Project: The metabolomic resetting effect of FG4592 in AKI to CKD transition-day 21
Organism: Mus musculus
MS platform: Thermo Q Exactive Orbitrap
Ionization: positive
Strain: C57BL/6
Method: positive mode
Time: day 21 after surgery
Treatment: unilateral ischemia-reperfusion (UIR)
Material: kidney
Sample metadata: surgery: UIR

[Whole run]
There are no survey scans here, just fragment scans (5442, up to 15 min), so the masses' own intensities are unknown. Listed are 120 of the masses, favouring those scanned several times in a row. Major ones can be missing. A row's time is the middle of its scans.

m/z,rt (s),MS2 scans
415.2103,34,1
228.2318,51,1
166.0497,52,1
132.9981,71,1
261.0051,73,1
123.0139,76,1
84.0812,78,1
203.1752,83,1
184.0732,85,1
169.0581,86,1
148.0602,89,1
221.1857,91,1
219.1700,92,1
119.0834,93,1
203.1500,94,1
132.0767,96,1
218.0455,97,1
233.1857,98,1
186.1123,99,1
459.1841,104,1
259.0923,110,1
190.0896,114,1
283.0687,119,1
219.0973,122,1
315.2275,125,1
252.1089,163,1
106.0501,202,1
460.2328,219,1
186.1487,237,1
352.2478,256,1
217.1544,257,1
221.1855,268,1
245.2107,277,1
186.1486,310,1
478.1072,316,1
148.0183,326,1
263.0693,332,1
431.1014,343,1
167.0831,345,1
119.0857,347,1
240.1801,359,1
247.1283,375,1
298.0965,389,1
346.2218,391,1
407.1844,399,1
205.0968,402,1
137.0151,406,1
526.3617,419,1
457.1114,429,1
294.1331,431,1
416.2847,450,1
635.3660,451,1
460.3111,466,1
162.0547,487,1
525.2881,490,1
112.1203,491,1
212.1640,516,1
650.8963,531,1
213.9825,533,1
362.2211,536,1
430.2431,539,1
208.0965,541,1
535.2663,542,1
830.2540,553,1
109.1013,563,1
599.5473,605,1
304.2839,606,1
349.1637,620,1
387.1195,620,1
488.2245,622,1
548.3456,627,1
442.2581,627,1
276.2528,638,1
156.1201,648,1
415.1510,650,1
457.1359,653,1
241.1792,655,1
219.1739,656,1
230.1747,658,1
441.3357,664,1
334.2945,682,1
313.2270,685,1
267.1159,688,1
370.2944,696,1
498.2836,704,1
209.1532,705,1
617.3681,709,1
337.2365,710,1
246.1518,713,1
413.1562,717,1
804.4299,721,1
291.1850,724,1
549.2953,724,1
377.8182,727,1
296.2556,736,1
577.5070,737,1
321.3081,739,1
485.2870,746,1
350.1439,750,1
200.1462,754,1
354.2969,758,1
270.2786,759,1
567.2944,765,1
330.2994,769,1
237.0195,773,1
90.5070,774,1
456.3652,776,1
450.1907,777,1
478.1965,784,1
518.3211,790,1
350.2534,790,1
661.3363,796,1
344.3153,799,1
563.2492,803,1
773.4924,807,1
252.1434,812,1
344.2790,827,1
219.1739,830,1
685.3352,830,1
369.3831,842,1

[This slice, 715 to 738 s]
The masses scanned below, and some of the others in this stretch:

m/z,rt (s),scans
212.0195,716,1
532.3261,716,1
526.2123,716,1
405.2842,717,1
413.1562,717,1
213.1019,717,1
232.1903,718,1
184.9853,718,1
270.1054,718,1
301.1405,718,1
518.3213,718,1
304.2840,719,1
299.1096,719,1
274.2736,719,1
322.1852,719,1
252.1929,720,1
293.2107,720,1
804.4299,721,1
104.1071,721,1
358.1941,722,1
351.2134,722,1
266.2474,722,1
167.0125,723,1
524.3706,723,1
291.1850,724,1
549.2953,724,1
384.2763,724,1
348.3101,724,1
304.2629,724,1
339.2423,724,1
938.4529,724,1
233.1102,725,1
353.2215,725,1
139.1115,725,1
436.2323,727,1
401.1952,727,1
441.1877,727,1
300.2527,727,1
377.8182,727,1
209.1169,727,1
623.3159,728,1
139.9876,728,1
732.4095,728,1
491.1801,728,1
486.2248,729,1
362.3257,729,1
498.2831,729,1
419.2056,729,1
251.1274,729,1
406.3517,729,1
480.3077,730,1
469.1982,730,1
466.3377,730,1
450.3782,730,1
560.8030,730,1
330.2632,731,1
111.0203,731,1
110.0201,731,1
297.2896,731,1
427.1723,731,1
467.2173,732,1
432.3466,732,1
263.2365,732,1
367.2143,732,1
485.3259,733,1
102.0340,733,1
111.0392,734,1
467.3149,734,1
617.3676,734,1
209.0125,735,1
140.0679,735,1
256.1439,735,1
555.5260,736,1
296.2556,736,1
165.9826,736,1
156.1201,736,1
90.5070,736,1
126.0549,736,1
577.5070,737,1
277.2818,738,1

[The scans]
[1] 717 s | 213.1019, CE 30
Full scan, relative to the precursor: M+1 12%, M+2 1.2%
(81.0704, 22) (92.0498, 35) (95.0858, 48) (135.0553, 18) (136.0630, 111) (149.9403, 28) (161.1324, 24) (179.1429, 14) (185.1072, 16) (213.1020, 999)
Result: [M+H]+ of C13H12N2O; best candidate, uncertain: N-(4-anilinophenyl)formamide, O=CNc1ccc(Nc2ccccc2)cc1.
Candidates for C13H12N2O [M+H]+, with the chance of each:
N-(4-anilinophenyl)formamide, O=CNc1ccc(Nc2ccccc2)cc1, p=0.69
none of these, p=0.31
Peaks:
213.1020 C13H13N2O+ precursor
185.1072 C12H13N2+
136.0630 C7H8N2O+•
135.0553 C7H7N2O+
92.0498 C6H6N+
81.0704 C6H9+

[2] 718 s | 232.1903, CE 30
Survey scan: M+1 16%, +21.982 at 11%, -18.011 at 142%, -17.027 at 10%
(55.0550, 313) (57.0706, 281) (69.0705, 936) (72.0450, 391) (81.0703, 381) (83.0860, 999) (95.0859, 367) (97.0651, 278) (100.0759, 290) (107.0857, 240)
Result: Likely formula C12H25NO3 ([M+H]+, ion C12H26NO3+).
Peaks:
107.0857 C8H11+
100.0759 C5H10NO+
97.0651 C6H9O+
95.0859 C7H11+
83.0860 C6H11+
81.0703 C6H9+
72.0450 C3H6NO+
69.0705 C5H9+
57.0706 C4H9+
55.0550 C4H7+

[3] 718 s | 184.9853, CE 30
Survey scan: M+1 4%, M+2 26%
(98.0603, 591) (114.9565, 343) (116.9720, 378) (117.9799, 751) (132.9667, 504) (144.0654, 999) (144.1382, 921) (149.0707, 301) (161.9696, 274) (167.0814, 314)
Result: Reads as inorganic or metal-containing ion.

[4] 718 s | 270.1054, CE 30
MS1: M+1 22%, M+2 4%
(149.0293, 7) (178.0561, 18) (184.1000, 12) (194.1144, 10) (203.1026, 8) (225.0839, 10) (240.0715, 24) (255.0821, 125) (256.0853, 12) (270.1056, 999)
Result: Tentative composition C15H16N3S+.
Peaks:
270.1056 C15H16N3S+ precursor
255.0821 C14H13N3S+•
240.0715 C14H12N2S+•
178.0561 C9H10N2S+•

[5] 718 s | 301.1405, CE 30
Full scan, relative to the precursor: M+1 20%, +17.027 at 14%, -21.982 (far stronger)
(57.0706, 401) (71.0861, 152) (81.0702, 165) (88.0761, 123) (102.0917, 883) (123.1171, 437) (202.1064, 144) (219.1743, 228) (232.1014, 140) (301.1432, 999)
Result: Ion formula C16H22NaO4+; adduct and structure open. Another ion of the same compound would help confirm this.

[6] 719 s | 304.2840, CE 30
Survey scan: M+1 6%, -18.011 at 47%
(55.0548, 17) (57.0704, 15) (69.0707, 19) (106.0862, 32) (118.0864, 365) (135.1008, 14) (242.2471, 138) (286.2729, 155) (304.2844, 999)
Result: Likely formula C17H37NO3 ([M+H]+, ion C17H38NO3+).
Candidates for C17H37NO3 [M+H]+, with the chance of each:
CCCCCCCCCCC(O)CCN(CCO)CCO (in silico), p=0.15
CCCCCCCCCCCC(O)CN(CCO)CCO (in silico), p=0.07
none of these, p=0.78
Peaks:
304.2844 C17H38NO3+ precursor
118.0864 C5H12NO2+
106.0862 C4H12NO2+
69.0707 C5H9+
57.0704 C4H9+
55.0548 C4H7+

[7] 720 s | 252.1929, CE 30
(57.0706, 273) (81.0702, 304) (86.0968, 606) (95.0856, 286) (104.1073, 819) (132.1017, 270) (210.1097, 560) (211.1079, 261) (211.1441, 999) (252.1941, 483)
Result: Likely formula C13H27NO2 ([M+Na]+, ion C13H27NNaO2+). Another ion of the same compound would help confirm this. The spectrum may be mixed.
Peaks:
252.1941 C13H27NNaO2+ precursor
132.1017 C6H14NO2+
104.1073 C5H14NO+
95.0856 C7H11+
86.0968 C5H12N+
81.0702 C6H9+
57.0706 C4H9+

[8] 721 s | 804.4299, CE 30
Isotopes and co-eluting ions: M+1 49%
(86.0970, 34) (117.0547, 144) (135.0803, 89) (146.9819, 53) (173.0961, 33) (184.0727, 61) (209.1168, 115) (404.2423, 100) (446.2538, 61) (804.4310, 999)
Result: Low-mass fragments fit 135.0803 C9H11O+, 117.0547 C5H9O3+, 86.0970 C5H12N+.

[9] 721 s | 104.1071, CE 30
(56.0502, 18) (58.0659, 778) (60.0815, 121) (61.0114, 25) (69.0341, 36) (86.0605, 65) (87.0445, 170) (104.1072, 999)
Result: Likely Choline, C[N+](C)(C)CCO (C5H14NO, [M]+). Likely class: Organonitrogen compounds. A better scan would help confirm this. The spectrum may be mixed.
Candidates for C5H14NO [M]+, with the chance of each:
Choline, C[N+](C)(C)CCO, p=0.85
none of these, p=0.15
Peaks:
104.1072 C5H14NO+ precursor
60.0815 C3H10N+ protonated trimethylamine
58.0659 C3H8N+ dimethyliminium

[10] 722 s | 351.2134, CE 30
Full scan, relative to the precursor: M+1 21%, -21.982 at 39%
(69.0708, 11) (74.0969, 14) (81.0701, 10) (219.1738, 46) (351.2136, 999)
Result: Ion formula C18H32NaO5+; adduct and structure open. Another ion of the same compound would help confirm this.

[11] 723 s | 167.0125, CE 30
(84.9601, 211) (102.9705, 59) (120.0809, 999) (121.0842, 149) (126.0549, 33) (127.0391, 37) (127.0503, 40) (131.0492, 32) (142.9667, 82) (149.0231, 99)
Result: Not annotated. The spectrum may be mixed.

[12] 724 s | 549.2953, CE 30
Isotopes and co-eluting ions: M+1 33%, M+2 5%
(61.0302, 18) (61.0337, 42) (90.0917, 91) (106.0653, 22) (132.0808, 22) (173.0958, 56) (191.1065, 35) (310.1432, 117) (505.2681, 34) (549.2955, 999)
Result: Low-mass fragments fit 132.0808 C9H10N+, 106.0653 C7H8N+, 90.0917 C4H12NO+.

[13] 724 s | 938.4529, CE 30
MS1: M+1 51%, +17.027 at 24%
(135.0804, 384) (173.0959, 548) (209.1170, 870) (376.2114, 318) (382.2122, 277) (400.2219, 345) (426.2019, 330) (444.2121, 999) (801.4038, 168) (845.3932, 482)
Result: Low-mass fragments fit 135.0804 C9H11O+.

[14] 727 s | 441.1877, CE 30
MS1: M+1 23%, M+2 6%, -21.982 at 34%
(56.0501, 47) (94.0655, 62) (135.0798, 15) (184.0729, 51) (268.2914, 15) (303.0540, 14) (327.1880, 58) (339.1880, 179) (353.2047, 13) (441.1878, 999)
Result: Ion formula C23H30NaO7+; adduct and structure open. Another ion of the same compound would help confirm this.

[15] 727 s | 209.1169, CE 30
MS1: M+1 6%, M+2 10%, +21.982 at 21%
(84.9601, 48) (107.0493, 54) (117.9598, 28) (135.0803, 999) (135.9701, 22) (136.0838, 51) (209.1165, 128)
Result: Ion formula C12H17O3+; adduct and structure open. A better scan would help confirm this.
Peaks:
209.1165 C12H17O3+ precursor
135.0803 C9H11O+
107.0493 C7H7O+

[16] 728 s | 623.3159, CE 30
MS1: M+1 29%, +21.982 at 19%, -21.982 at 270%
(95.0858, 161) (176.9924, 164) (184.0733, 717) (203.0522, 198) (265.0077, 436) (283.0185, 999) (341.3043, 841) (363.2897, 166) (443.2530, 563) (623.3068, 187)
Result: Precursor loses C6H12O6 to 443.2530. Low-mass fragments fit 95.0858 C7H11+.

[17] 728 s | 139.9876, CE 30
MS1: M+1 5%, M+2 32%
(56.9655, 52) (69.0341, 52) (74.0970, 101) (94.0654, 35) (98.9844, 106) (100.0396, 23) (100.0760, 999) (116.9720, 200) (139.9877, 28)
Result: No annotation.

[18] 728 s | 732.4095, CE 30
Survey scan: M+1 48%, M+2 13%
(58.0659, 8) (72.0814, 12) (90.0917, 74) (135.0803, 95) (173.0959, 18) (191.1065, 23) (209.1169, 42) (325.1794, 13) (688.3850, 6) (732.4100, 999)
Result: Low-mass fragments fit 135.0803 C9H11O+, 90.0917 C4H12NO+, 72.0814 C4H10N+.

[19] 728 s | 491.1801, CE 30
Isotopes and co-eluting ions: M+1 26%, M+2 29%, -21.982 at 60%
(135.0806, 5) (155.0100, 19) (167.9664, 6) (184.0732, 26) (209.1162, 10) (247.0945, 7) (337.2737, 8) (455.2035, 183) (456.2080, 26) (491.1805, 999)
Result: No annotation.

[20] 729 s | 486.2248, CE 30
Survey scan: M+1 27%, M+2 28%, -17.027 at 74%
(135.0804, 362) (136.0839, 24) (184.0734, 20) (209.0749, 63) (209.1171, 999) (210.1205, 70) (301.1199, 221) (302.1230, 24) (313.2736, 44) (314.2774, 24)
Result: Tentative composition C24H37ClNO7+.
Peaks:
301.1199 C15H22ClO4+
209.1171 C12H17O3+
135.0804 C9H11O+

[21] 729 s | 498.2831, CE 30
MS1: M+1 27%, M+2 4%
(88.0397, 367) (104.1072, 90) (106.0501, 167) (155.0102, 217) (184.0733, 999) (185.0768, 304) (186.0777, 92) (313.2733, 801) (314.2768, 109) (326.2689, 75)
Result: Tentatively the lipid LPS 16:0 (C22H44NO9P, [M+H]+).
Peaks:
326.2689 C19H36NO3+
313.2733 C19H37O3+
184.0733 C5H15NO4P+
155.0102 C3H8O5P+
106.0501 C3H8NO3+
104.1072 C5H14NO+
88.0397 C3H6NO2+

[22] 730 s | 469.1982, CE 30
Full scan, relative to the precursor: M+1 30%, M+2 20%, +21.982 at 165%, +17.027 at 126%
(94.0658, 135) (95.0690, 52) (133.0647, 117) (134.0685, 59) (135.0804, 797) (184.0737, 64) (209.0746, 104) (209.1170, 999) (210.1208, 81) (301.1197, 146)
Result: Low-mass fragments fit 135.0804 C9H11O+, 133.0647 C9H9O+, 94.0658 C6H8N+.

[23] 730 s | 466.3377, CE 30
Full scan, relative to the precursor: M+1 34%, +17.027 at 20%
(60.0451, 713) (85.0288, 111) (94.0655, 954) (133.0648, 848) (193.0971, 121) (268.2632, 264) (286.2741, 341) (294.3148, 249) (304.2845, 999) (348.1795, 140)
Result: Low-mass fragments fit 94.0655 C6H8N+, 85.0288 C4H5O2+. Tentative formulas, best first: C23H48NO8+ 0.25.

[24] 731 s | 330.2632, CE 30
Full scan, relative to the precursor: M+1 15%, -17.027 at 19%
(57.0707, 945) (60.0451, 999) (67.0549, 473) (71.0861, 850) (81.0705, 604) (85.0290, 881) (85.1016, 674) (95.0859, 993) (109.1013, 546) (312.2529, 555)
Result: Likely formula C18H35NO4 ([M+H]+, ion C18H36NO4+).
Peaks:
109.1013 C8H13+
95.0859 C7H11+
85.1016 C6H13+
85.0290 C4H5O2+
81.0705 C6H9+
71.0861 C5H11+
67.0549 C5H7+
60.0451 C2H6NO+
57.0707 C4H9+

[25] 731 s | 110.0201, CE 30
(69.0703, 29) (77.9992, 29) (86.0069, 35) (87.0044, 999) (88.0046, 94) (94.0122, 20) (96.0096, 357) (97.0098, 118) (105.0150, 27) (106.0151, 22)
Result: Reads as inorganic or metal-containing ion.

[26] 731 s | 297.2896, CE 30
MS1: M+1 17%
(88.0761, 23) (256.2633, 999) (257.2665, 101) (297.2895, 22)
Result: Tentative composition C18H37N2O+.
Peaks:
297.2895 C18H37N2O+ precursor
256.2633 C16H34NO+

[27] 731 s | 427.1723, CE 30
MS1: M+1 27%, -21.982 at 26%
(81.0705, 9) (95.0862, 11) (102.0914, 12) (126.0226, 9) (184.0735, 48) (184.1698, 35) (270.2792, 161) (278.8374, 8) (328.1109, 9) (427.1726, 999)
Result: Low-mass fragments fit 102.0914 C5H12NO+, 95.0862 C7H11+, 81.0705 C6H9+.

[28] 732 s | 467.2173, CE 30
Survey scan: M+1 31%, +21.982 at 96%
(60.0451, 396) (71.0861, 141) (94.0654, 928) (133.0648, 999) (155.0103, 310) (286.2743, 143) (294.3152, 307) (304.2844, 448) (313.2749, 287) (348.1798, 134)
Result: Low-mass fragments fit 94.0654 C6H8N+, 71.0861 C5H11+.

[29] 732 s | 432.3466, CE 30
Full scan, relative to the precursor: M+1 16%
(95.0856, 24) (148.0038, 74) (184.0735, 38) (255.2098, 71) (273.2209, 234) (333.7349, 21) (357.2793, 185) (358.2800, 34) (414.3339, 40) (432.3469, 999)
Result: Tentative composition C27H46NO3+.
Peaks:
432.3469 C27H46NO3+ precursor
357.2793 C24H37O2+
273.2209 C19H29O+
95.0856 C7H11+

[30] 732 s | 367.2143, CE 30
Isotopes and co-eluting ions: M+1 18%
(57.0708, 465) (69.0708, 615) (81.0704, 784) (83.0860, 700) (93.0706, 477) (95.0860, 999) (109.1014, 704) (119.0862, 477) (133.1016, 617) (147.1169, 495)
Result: Tentative formulas, best first: C17H35O6S+ 0.69. Top candidate: [M+H]+ of C17H34O6S. If C17H35O6S+: fragments: 147.1169 C11H15+, 133.1016 C10H13+, 119.0862 C9H11+, 109.1014 C8H13+, 95.0860 C7H11+, 93.0706 C7H9+, 83.0860 C6H11+, 81.0704 C6H9+, 69.0708 C5H9+, 57.0708 C4H9+.

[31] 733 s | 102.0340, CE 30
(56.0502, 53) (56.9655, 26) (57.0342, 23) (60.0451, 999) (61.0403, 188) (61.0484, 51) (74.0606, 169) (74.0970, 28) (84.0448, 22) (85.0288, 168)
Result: No annotation. The spectrum may be mixed.

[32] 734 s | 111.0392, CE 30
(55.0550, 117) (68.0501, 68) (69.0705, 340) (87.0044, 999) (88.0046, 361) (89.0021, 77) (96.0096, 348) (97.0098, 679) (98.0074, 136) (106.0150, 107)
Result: Unknown. The spectrum may be mixed.

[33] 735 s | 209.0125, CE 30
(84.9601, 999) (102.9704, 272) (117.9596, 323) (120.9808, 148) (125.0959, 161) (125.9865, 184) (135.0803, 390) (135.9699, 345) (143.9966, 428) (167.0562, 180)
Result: Unassigned. The spectrum may be mixed.

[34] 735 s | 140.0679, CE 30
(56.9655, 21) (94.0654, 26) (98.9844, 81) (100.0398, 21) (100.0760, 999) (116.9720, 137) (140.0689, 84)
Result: Low-mass fragments fit 100.0760 C5H10NO+. Tentative formulas, best first: C5H11NNaO2+ 0.22. The spectrum may be mixed.

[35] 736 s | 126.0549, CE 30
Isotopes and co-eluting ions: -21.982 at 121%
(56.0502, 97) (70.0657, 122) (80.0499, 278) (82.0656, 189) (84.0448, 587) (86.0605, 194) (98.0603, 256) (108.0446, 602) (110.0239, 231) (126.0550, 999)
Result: Likely formula C6H7NO2 ([M+H]+, ion C6H8NO2+).
Peaks:
126.0550 C6H8NO2+ precursor
110.0239 C5H4NO2+
108.0446 C6H6NO+
98.0603 C5H8NO+
84.0448 C4H6NO+
82.0656 C5H8N+
80.0499 C5H6N+
70.0657 C4H8N+
56.0502 C3H6N+

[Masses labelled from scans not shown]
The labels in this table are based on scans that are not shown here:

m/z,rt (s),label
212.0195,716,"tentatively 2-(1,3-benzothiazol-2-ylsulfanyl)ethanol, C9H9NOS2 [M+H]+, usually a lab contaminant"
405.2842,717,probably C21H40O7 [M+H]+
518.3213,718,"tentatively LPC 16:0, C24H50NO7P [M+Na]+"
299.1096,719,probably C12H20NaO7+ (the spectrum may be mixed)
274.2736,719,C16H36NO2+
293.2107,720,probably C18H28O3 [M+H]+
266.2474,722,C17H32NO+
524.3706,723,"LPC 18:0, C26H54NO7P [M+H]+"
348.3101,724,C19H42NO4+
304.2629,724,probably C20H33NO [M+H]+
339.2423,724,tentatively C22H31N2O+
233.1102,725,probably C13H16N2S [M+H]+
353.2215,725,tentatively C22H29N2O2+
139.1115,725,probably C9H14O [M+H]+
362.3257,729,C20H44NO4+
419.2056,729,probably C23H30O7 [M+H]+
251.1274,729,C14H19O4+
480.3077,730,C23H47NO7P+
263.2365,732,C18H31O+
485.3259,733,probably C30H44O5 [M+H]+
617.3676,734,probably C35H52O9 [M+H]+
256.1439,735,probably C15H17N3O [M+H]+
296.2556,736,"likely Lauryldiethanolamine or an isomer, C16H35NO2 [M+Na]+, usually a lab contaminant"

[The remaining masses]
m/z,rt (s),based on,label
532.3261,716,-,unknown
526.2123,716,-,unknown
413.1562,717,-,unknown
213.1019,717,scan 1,"tentatively N-(4-anilinophenyl)formamide, C13H12N2O [M+H]+, usually a lab contaminant"
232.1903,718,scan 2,probably C12H25NO3 [M+H]+
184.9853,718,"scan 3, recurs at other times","probably an inorganic or metal-containing ion (perhaps background, or a peak's tail)"
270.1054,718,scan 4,tentatively C15H16N3S+
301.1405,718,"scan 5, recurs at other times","probably C16H22NaO4+ (perhaps background, or a peak's tail)"
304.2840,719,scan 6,probably C17H37NO3 [M+H]+
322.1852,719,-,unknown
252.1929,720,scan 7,probably C13H27NO2 [M+Na]+ (the spectrum may be mixed)
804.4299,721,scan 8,unknown
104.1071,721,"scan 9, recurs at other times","likely Choline, C5H14NO [M]+ (the spectrum may be mixed) (perhaps background, or a peak's tail)"
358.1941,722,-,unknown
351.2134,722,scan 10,probably C18H32NaO5+
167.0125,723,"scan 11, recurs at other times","unknown (perhaps background, or a peak's tail)"
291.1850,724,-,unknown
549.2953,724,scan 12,unknown
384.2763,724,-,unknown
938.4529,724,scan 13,unknown
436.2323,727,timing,probably [M+NH4]+ of the molecule that gives 419.2056 (C23H30O7)
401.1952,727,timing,probably [M+H-H2O]+ of the molecule that gives 419.2056 (C23H30O7)
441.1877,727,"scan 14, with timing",probably [M+Na]+ of the molecule that gives 419.2056 (C23H30O7)
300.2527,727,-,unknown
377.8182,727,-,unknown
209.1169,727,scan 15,probably C12H17O3+
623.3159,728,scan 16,unknown
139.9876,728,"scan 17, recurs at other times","unknown (perhaps background, or a peak's tail)"
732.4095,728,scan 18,unknown
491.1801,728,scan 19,unknown
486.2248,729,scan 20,tentatively C24H37ClNO7+
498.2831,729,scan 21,"tentatively LPS 16:0, C22H44NO9P [M+H]+"
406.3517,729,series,"likely an ethoxylated polymer, in a series 44.026 Da apart in neutral mass"
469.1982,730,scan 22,unknown
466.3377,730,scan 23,unknown
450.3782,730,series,"likely an ethoxylated polymer, in a series 44.026 Da apart in neutral mass"
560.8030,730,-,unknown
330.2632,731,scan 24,probably C18H35NO4 [M+H]+
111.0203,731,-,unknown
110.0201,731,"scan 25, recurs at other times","probably an inorganic or metal-containing ion (perhaps background, or a peak's tail)"
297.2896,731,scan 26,tentatively C18H37N2O+
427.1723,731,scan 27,unknown
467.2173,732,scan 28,unknown
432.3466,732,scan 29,tentatively C27H46NO3+
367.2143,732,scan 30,unknown
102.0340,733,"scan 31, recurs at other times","unknown (perhaps background, or a peak's tail)"
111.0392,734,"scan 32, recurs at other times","unknown (perhaps background, or a peak's tail)"
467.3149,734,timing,probably [M+H-H2O]+ of the molecule that gives 485.3259 (C30H44O5)
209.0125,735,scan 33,unknown
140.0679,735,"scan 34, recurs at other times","unknown (perhaps background, or a peak's tail)"
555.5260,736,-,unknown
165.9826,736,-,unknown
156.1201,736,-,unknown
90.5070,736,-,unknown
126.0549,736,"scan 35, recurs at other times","probably C6H7NO2 [M+H]+ (perhaps background, or a peak's tail)"
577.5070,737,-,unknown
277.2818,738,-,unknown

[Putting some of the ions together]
- At 729 s, 4 masses probably come from one molecule, C23H30O7: 419.2056 [M+H]+, 441.1877 [M+Na]+, 436.2323 [M+NH4]+ and 401.1952 [M+H-H2O]+.
- At 733 s, 2 masses probably come from one molecule, C30H44O5: 485.3259 [M+H]+ and 467.3149 [M+H-H2O]+.